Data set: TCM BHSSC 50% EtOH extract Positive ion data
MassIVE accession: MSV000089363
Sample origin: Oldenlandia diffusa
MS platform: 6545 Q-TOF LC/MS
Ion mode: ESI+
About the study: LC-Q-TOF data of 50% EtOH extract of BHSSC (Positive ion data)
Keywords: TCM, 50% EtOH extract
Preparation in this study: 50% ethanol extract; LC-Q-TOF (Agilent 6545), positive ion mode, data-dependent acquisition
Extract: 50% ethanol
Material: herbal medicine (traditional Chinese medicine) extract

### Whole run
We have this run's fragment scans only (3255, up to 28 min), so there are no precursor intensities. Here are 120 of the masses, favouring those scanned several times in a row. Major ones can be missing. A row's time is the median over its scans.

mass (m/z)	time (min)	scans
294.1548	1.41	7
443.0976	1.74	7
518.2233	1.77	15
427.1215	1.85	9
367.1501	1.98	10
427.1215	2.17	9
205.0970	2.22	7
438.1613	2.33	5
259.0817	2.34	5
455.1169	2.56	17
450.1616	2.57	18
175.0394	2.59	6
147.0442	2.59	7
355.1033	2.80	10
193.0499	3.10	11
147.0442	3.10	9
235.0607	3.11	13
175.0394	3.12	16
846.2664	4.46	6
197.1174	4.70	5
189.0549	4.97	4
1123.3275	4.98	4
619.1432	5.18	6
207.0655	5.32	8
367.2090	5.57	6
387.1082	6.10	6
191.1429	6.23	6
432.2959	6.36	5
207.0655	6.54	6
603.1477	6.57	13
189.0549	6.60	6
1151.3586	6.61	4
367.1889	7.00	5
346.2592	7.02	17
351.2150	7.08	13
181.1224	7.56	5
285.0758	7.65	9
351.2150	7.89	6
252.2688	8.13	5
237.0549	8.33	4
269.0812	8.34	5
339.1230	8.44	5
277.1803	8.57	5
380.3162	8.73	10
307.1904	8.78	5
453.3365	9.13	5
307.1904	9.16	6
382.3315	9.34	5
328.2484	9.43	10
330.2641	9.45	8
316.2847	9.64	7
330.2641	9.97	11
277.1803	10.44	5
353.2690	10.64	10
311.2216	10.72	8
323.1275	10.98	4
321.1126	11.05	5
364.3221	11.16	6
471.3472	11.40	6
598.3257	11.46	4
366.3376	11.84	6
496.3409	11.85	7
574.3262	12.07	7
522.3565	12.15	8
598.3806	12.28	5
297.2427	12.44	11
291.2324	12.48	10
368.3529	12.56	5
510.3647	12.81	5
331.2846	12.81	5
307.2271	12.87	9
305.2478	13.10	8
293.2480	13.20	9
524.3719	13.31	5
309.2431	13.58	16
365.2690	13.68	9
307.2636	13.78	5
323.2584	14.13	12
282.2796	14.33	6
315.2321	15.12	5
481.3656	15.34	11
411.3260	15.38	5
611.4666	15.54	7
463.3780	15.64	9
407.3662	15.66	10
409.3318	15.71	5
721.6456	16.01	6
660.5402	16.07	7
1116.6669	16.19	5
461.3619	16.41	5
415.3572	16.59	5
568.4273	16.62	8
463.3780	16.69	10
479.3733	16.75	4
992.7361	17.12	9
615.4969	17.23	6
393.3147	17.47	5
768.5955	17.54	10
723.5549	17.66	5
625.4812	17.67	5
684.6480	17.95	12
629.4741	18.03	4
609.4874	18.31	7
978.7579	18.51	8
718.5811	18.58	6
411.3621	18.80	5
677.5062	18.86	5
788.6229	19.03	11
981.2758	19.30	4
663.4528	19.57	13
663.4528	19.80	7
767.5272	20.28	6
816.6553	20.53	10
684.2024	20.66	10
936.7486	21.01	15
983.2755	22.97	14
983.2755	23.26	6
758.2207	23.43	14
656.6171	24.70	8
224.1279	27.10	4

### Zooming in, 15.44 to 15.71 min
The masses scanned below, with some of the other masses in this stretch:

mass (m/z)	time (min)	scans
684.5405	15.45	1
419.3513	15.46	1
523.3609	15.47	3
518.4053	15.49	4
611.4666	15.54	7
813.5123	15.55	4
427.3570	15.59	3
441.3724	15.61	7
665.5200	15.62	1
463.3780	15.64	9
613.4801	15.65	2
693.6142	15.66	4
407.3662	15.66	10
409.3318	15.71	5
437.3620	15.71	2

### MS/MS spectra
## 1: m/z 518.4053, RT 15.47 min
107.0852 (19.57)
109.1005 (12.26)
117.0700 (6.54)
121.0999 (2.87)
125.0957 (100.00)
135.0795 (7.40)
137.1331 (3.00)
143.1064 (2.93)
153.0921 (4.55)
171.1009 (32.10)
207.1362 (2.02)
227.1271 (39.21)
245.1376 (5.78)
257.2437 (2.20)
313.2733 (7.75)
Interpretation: Tentative composition C28H56NO7+.
Peak formulas, by exact mass:
107.0852 = C8H11+
109.1005 = C8H13+
117.0700 = C9H9+
125.0957 = C8H13O+
135.0795 = C9H11O+
171.1009 = C9H15O3+
227.1271 = C12H19O4+
245.1376 = C12H21O5+
313.2733 = C19H37O3+

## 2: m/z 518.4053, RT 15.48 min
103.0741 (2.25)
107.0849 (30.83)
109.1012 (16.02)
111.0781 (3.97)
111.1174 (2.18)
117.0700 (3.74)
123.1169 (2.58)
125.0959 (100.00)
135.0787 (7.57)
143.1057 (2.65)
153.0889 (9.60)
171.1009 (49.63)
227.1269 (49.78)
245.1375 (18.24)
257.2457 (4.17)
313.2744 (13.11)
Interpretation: Tentative composition C28H56NO7+.
Peak formulas, by exact mass:
107.0849 = C8H11+
109.1012 = C8H13+
125.0959 = C8H13O+
171.1009 = C9H15O3+
227.1269 = C12H19O4+
245.1375 = C12H21O5+
257.2457 = C16H33O2+
313.2744 = C19H37O3+

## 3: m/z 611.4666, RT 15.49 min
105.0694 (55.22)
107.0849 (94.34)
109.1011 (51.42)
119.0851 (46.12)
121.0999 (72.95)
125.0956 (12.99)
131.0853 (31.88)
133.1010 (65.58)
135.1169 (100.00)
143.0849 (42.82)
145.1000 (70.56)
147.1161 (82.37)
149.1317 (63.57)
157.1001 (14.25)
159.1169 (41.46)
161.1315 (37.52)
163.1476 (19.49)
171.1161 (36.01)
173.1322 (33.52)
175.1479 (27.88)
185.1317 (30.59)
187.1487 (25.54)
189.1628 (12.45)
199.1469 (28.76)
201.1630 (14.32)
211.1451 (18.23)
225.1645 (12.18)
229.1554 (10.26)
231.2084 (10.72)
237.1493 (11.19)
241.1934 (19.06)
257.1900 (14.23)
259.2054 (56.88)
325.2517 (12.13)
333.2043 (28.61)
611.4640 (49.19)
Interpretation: Candidate ion formulas, none certain: C39H63O5+ 0.70. If C39H63O5+: fragments: 333.2043 C20H29O4+, 325.2517 C23H33O+, 259.2054 C18H27O+, 257.1900 C18H25O+, 241.1934 C18H25+, 201.1630 C15H21+, 199.1469 C15H19+, 189.1628 C14H21+, 185.1317 C14H17+, 175.1479 C13H19+, 173.1322 C13H17+, 171.1161 C13H15+, 163.1476 C12H19+, 161.1315 C12H17+, 159.1169 C12H15+, 157.1001 C12H13+, 149.1317 C11H17+, 147.1161 C11H15+, 145.1000 C11H13+, 143.0849 C11H11+, 135.1169 C10H15+, 131.0853 C10H11+, 125.0956 C8H13O+, 119.0851 C9H11+, 109.1011 C8H13+, 107.0849 C8H11+, 105.0694 C8H9+. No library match.

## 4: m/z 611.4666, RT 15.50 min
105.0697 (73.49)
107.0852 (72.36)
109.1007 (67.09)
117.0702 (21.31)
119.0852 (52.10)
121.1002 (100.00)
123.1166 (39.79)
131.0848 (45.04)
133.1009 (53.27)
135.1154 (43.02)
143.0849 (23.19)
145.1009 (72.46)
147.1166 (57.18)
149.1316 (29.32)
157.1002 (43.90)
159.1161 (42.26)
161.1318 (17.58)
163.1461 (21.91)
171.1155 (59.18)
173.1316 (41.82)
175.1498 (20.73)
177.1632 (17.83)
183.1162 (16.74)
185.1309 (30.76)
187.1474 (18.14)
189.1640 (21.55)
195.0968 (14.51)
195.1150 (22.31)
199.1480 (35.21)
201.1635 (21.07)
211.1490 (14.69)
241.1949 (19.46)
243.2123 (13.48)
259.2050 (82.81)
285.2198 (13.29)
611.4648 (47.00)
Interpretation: Candidate ion formulas, none certain: C39H63O5+ 0.71. If C39H63O5+: assigned product ions: 285.2198 C20H29O+, 259.2050 C18H27O+, 241.1949 C18H25+, 201.1635 C15H21+, 199.1480 C15H19+, 189.1640 C14H21+, 187.1474 C14H19+, 185.1309 C14H17+, 183.1162 C14H15+, 177.1632 C13H21+, 173.1316 C13H17+, 171.1155 C13H15+, 161.1318 C12H17+, 159.1161 C12H15+, 157.1002 C12H13+, 149.1316 C11H17+, 147.1166 C11H15+, 145.1009 C11H13+, 143.0849 C11H11+, 135.1154 C10H15+, 131.0848 C10H11+, 123.1166 C9H15+, 119.0852 C9H11+, 117.0702 C9H9+, 109.1007 C8H13+, 107.0852 C8H11+, 105.0697 C8H9+. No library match.

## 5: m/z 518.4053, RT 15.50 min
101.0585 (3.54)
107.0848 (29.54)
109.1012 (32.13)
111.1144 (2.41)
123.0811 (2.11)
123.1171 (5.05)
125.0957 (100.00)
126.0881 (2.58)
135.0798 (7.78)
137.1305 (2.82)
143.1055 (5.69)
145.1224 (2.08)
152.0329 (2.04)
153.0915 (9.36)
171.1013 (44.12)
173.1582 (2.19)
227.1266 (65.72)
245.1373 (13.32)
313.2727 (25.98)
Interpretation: Tentative composition C28H56NO7+.
Peak formulas, by exact mass:
107.0848 = C8H11+
109.1012 = C8H13+
123.1171 = C9H15+
125.0957 = C8H13O+
135.0798 = C9H11O+
143.1055 = C8H15O2+
153.0915 = C9H13O2+
171.1013 = C9H15O3+
227.1266 = C12H19O4+
245.1373 = C12H21O5+
313.2727 = C19H37O3+

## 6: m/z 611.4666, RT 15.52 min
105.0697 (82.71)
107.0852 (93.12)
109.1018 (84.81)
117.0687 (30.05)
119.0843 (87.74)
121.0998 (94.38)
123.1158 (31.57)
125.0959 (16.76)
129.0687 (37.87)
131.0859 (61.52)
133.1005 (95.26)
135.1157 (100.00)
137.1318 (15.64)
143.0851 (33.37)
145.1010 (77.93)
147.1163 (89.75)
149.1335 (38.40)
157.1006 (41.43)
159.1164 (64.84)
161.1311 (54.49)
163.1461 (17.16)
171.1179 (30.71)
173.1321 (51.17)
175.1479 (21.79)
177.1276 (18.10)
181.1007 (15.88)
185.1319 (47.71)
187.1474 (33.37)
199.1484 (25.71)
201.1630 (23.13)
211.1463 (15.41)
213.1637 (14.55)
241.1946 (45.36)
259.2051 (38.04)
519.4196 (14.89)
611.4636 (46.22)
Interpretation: Low-mass fragments fit 173.1321 C13H17+, 161.1311 C12H17+, 159.1164 C12H15+, 157.1006 C12H13+, 147.1163 C11H15+, 145.1010 C11H13+, 143.0851 C11H11+, 137.1318 C10H17+, 135.1157 C10H15+, 131.0859 C10H11+, 129.0687 C10H9+, 125.0959 C8H13O+, 123.1158 C9H15+, 119.0843 C9H11+, 117.0687 C9H9+, 109.1018 C8H13+, 107.0852 C8H11+, 105.0697 C8H9+. Formula: undetermined. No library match.

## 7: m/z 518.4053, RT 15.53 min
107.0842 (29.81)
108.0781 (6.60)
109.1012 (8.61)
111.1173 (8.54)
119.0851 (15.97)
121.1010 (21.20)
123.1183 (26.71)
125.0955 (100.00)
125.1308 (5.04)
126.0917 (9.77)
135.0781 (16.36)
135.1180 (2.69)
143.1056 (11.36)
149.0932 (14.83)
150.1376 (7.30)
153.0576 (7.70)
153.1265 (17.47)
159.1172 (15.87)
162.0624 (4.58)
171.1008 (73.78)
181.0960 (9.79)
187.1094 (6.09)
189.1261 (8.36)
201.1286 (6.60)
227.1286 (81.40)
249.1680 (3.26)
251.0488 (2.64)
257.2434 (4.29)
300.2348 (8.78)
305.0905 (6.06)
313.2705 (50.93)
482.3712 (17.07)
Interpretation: The ion is C28H56NO7+. Class: Glycerolipids.
Peak formulas, by exact mass:
107.0842 = C8H11+
109.1012 = C8H13+
111.1173 = C8H15+
119.0851 = C9H11+
125.0955 = C8H13O+
143.1056 = C8H15O2+
153.1265 = C10H17O+
159.1172 = C12H15+
171.1008 = C9H15O3+
189.1261 = C13H17O+
227.1286 = C15H17NO+•

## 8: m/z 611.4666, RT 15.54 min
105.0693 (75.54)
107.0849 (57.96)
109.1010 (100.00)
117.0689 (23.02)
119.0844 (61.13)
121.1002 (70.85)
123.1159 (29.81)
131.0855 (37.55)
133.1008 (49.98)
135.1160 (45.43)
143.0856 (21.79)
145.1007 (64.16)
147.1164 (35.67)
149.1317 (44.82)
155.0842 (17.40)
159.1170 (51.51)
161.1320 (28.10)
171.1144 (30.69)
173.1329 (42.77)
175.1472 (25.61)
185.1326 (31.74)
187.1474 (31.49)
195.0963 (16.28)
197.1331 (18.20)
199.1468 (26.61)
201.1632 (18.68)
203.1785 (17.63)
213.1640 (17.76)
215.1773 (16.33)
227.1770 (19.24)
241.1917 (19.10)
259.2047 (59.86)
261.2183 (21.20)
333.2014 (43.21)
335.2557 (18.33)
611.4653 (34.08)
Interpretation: Low-mass fragments fit 161.1320 C12H17+, 159.1170 C12H15+, 155.0842 C12H11+, 149.1317 C11H17+, 147.1164 C11H15+, 145.1007 C11H13+, 143.0856 C11H11+, 135.1160 C10H15+, 131.0855 C10H11+, 123.1159 C9H15+, 119.0844 C9H11+, 117.0689 C9H9+, 109.1010 C8H13+, 107.0849 C8H11+, 105.0693 C8H9+. Formula: undetermined. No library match.

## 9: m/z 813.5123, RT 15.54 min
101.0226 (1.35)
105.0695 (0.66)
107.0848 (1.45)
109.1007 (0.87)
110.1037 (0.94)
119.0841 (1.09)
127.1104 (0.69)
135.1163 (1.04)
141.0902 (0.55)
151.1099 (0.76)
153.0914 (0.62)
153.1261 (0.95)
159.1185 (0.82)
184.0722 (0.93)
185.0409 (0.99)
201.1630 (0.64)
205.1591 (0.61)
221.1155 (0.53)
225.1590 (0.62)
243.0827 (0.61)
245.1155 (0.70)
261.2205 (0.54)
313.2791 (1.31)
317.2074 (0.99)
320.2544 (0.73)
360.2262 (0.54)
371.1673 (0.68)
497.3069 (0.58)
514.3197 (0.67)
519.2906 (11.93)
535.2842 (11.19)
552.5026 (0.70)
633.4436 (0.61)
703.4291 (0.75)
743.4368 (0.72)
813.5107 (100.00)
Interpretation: Tentative composition C45H74NaO11+.
Peak formulas, by exact mass:
101.0226 = C4H5O3+
105.0695 = C8H9+
107.0848 = C8H11+
109.1007 = C8H13+
119.0841 = C9H11+
127.1104 = C8H15O+
135.1163 = C10H15+
141.0902 = C8H13O2+
153.0914 = C9H13O2+
153.1261 = C10H17O+
185.0409 = C6H10NaO5+
201.1630 = C15H21+
205.1591 = C14H21O+
221.1155 = C13H17O3+
243.0827 = C9H16NaO6+
245.1155 = C15H17O3+
261.2205 = C18H29O+
317.2074 = C18H30NaO3+
535.2842 = C27H44NaO9+
633.4436 = C39H62NaO5+
813.5107 = precursor

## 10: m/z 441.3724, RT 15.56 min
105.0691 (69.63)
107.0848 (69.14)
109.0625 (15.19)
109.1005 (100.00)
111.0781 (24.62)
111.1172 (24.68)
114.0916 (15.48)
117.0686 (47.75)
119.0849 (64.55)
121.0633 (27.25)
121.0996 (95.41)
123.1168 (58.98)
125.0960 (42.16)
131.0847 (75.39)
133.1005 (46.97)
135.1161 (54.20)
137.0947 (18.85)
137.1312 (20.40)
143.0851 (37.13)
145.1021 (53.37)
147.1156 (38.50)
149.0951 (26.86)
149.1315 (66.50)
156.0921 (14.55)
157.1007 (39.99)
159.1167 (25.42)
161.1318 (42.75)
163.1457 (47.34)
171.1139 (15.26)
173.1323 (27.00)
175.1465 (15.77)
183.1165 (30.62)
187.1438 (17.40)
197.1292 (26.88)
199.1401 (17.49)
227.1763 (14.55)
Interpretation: The ion is C30H49O2+.
Peak formulas, by exact mass:
105.0691 = C8H9+
107.0848 = C8H11+
109.1005 = C8H13+
111.1172 = C8H15+
117.0686 = C9H9+
119.0849 = C9H11+
123.1168 = C9H15+
125.0960 = C8H13O+
131.0847 = C10H11+
135.1161 = C10H15+
137.0947 = C9H13O+
137.1312 = C10H17+
143.0851 = C11H11+
147.1156 = C11H15+
149.0951 = C10H13O+
149.1315 = C11H17+
156.0921 = C12H12+•
157.1007 = C12H13+
159.1167 = C12H15+
161.1318 = C12H17+
173.1323 = C13H17+
175.1465 = C13H19+
183.1165 = C14H15+

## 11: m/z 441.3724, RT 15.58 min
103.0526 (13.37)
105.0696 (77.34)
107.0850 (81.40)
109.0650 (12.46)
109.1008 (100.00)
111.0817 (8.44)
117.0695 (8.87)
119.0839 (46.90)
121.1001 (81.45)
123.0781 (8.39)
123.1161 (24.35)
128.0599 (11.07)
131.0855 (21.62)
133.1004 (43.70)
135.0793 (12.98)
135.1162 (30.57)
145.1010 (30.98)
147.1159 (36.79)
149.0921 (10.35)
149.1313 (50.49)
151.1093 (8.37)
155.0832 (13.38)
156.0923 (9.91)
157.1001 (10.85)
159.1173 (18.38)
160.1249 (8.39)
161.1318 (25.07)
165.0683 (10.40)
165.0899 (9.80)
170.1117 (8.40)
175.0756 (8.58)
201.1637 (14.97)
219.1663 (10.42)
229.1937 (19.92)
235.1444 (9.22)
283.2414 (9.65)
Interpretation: The ion is C30H49O2+.
Peak formulas, by exact mass:
105.0696 = C8H9+
107.0850 = C8H11+
109.0650 = C7H9O+
109.1008 = C8H13+
117.0695 = C9H9+
123.1161 = C9H15+
131.0855 = C10H11+
135.0793 = C9H11O+
135.1162 = C10H15+
145.1010 = C11H13+
147.1159 = C11H15+
149.1313 = C11H17+
157.1001 = C12H13+
161.1318 = C12H17+
165.0683 = C13H9+
165.0899 = C10H13O2+
175.0756 = C11H11O2+
201.1637 = C15H21+
229.1937 = C17H25+
283.2414 = C21H31+

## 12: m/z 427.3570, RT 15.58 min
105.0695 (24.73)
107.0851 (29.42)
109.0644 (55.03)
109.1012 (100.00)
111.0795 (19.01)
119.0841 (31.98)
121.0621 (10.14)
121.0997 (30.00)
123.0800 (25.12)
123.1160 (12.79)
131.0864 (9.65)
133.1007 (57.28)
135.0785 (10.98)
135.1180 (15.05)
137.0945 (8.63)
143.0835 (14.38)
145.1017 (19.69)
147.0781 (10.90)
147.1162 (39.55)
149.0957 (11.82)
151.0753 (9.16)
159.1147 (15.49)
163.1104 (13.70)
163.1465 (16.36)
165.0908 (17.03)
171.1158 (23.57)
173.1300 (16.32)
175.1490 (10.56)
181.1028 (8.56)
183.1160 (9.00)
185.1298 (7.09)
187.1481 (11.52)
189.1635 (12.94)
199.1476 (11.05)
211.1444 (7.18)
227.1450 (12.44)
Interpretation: The ion is C29H47O2+.
Chance of each structure for C29H46O2 [M+H]+:
Cholesta-3,5-dien-3-ol acetate, CC(=O)OC1=CC2=CCC3C(CCC4(C)C(C(C)CCCC(C)C)CCC34)C2(C)CC1 5%
CC(C)=CCCC(C)C1CCC2C3CC=C4C(C)(CCC(O)C45CC5)C3CC(O)C12C 5%
CC(C)=CCCC(C)C1CCC2C3CC=C4C(C)(CCC(O)C45CC5)C3C(O)CC12C 3%
none of these 87%
Peak formulas, by exact mass:
105.0695 = C8H9+
107.0851 = C8H11+
109.0644 = C7H9O+
109.1012 = C8H13+
111.0795 = C7H11O+
119.0841 = C9H11+
123.0800 = C8H11O+
123.1160 = C9H15+
147.1162 = C11H15+
149.0957 = C10H13O+
151.0753 = C9H11O2+
163.1104 = C11H15O+
165.0908 = C10H13O2+
171.1158 = C13H15+
183.1160 = C14H15+
187.1481 = C14H19+
189.1635 = C14H21+
199.1476 = C15H19+

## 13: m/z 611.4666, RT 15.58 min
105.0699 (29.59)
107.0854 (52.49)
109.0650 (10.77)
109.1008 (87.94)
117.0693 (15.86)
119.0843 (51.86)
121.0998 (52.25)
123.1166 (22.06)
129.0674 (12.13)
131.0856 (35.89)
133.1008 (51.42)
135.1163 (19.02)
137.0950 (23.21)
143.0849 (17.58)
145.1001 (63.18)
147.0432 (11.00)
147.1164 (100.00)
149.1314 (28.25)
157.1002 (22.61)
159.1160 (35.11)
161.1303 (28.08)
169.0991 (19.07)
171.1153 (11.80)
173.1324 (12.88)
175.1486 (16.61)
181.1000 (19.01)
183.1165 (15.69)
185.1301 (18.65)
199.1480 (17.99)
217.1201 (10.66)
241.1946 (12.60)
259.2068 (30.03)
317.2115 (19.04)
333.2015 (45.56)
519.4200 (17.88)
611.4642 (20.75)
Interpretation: Low-mass fragments fit 173.1324 C13H17+, 159.1160 C12H15+, 157.1002 C12H13+, 149.1314 C11H17+, 147.1164 C11H15+, 145.1001 C11H13+, 143.0849 C11H11+, 135.1163 C10H15+, 131.0856 C10H11+, 123.1166 C9H15+, 119.0843 C9H11+, 117.0693 C9H9+, 109.1008 C8H13+, 109.0650 C7H9O+, 107.0854 C8H11+, 105.0699 C8H9+. Formula: undetermined. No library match.

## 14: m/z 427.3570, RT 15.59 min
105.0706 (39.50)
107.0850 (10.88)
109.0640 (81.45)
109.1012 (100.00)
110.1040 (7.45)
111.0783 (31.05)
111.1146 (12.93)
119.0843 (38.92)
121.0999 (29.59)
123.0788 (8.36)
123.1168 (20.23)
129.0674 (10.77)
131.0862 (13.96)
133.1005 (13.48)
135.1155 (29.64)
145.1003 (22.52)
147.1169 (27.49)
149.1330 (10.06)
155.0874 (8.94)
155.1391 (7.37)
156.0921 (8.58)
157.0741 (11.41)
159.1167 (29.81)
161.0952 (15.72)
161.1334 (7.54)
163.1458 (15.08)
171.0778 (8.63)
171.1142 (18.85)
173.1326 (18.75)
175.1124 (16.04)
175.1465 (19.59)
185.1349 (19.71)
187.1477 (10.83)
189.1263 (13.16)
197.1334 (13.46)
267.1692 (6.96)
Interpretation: Ion C29H47O2+, likely [M+H]+ of C29H46O2; structure open. Class: Steroids and steroid derivatives.
Peak formulas, by exact mass:
107.0850 = C8H11+
109.0640 = C7H9O+
109.1012 = C8H13+
119.0843 = C9H11+
123.1168 = C9H15+
135.1155 = C10H15+
145.1003 = C11H13+
147.1169 = C11H15+
159.1167 = C12H15+
161.0952 = C11H13O+
173.1326 = C13H17+
175.1465 = C13H19+
187.1477 = C14H19+
189.1263 = C13H17O+

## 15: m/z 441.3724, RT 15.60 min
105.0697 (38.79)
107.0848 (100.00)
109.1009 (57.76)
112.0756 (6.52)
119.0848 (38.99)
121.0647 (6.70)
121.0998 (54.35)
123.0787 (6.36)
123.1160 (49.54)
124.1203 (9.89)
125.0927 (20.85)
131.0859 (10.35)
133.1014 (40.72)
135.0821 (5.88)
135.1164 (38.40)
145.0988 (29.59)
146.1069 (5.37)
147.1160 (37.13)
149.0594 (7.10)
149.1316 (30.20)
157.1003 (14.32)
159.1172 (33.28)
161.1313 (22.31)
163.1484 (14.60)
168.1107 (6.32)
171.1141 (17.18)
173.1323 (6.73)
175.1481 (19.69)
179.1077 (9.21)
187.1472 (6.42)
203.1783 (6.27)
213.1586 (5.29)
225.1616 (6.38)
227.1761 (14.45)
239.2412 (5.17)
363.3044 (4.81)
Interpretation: The ion is C30H49O2+.
Peak formulas, by exact mass:
105.0697 = C8H9+
107.0848 = C8H11+
109.1009 = C8H13+
119.0848 = C9H11+
121.0647 = C8H9O+
123.1160 = C9H15+
131.0859 = C10H11+
135.1164 = C10H15+
147.1160 = C11H15+
149.0594 = C9H9O2+
149.1316 = C11H17+
157.1003 = C12H13+
159.1172 = C12H15+
161.1313 = C12H17+
163.1484 = C12H19+
173.1323 = C13H17+
175.1481 = C13H19+
187.1472 = C14H19+
203.1783 = C15H23+
363.3044 = C27H39+

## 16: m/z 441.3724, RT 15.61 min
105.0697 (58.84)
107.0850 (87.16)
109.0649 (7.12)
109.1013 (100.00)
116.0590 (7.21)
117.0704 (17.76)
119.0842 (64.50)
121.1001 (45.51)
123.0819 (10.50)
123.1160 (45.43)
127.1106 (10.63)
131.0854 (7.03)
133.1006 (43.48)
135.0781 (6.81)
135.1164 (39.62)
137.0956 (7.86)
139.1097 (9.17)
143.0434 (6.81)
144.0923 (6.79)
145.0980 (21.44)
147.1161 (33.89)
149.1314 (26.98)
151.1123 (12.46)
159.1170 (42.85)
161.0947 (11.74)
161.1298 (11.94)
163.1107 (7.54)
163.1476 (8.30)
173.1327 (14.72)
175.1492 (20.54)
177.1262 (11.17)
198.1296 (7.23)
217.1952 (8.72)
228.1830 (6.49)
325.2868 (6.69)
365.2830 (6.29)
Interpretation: The ion is C30H49O2+.
Peak formulas, by exact mass:
105.0697 = C8H9+
107.0850 = C8H11+
109.0649 = C7H9O+
109.1013 = C8H13+
117.0704 = C9H9+
119.0842 = C9H11+
123.1160 = C9H15+
127.1106 = C8H15O+
131.0854 = C10H11+
135.1164 = C10H15+
137.0956 = C9H13O+
147.1161 = C11H15+
149.1314 = C11H17+
159.1170 = C12H15+
161.0947 = C11H13O+
163.1107 = C11H15O+
163.1476 = C12H19+
173.1327 = C13H17+
177.1262 = C12H17O+
217.1952 = C16H25+
325.2868 = C24H37+

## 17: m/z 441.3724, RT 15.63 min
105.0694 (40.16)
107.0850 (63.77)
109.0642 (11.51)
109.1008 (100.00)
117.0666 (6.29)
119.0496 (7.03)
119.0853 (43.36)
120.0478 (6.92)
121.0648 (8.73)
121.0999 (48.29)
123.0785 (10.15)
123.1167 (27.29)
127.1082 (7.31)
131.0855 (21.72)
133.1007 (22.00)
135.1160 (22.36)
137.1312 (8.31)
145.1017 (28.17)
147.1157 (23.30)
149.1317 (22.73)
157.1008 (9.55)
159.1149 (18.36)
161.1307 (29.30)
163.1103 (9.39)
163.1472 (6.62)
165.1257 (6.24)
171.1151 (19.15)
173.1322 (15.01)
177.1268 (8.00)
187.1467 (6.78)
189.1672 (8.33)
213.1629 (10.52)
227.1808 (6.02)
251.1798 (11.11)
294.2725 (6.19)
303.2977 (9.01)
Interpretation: The ion is C30H49O2+.
Peak formulas, by exact mass:
105.0694 = C8H9+
107.0850 = C8H11+
109.0642 = C7H9O+
109.1008 = C8H13+
119.0496 = C8H7O+
119.0853 = C9H11+
121.0648 = C8H9O+
123.1167 = C9H15+
131.0855 = C10H11+
135.1160 = C10H15+
137.1312 = C10H17+
145.1017 = C11H13+
147.1157 = C11H15+
149.1317 = C11H17+
157.1008 = C12H13+
163.1103 = C11H15O+
163.1472 = C12H19+
173.1322 = C13H17+
177.1268 = C12H17O+
187.1467 = C14H19+
213.1629 = C16H21+

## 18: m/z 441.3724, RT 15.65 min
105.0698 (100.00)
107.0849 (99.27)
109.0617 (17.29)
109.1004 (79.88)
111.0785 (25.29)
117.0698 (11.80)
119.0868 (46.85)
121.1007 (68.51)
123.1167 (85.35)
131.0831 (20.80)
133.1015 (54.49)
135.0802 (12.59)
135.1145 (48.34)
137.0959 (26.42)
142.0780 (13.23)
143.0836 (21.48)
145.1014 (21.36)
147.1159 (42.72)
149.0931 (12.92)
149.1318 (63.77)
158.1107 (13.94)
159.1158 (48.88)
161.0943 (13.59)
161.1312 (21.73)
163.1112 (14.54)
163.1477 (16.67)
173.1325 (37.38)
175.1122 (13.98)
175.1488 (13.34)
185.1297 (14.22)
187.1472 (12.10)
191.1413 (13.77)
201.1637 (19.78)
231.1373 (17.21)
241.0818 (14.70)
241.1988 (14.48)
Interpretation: The ion is C30H49O2+.
Peak formulas, by exact mass:
105.0698 = C8H9+
107.0849 = C8H11+
109.1004 = C8H13+
117.0698 = C9H9+
123.1167 = C9H15+
135.0802 = C9H11O+
137.0959 = C9H13O+
142.0780 = C11H10+•
145.1014 = C11H13+
147.1159 = C11H15+
149.1318 = C11H17+
159.1158 = C12H15+
161.1312 = C12H17+
163.1112 = C11H15O+
163.1477 = C12H19+
173.1325 = C13H17+
187.1472 = C14H19+
191.1413 = C13H19O+
201.1637 = C15H21+
231.1373 = C15H19O2+

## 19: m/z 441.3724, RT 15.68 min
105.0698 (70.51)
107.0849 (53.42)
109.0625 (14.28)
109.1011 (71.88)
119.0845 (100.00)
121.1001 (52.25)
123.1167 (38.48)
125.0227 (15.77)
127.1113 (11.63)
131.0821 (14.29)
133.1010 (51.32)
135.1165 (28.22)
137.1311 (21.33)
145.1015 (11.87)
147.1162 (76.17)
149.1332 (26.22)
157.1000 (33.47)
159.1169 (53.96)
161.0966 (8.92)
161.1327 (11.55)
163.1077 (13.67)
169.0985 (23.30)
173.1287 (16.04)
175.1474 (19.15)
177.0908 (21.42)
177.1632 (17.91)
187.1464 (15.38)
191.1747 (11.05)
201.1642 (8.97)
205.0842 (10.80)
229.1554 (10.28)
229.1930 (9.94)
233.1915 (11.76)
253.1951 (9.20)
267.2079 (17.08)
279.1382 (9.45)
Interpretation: The ion is C30H49O2+.
Peak formulas, by exact mass:
105.0698 = C8H9+
107.0849 = C8H11+
109.1011 = C8H13+
119.0845 = C9H11+
123.1167 = C9H15+
127.1113 = C8H15O+
135.1165 = C10H15+
137.1311 = C10H17+
145.1015 = C11H13+
147.1162 = C11H15+
157.1000 = C12H13+
159.1169 = C12H15+
161.1327 = C12H17+
175.1474 = C13H19+
177.0908 = C11H13O2+
177.1632 = C13H21+
187.1464 = C14H19+
201.1642 = C15H21+
229.1930 = C17H25+
253.1951 = C19H25+

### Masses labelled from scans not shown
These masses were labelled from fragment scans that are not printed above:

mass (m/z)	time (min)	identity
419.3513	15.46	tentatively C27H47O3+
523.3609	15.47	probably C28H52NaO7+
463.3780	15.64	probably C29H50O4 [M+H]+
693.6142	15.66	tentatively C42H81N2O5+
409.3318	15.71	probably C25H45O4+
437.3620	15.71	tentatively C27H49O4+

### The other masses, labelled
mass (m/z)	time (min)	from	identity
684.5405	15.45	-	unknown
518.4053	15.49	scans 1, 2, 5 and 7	tentatively C28H56NO7+
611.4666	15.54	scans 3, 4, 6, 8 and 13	unknown
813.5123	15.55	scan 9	tentatively C45H74NaO11+
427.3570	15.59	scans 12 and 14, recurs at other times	probably C29H46O2 [M+H]+ (perhaps background, or a peak's tail)
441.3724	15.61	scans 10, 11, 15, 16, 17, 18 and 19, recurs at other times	C30H49O2+ (perhaps background, or a peak's tail)
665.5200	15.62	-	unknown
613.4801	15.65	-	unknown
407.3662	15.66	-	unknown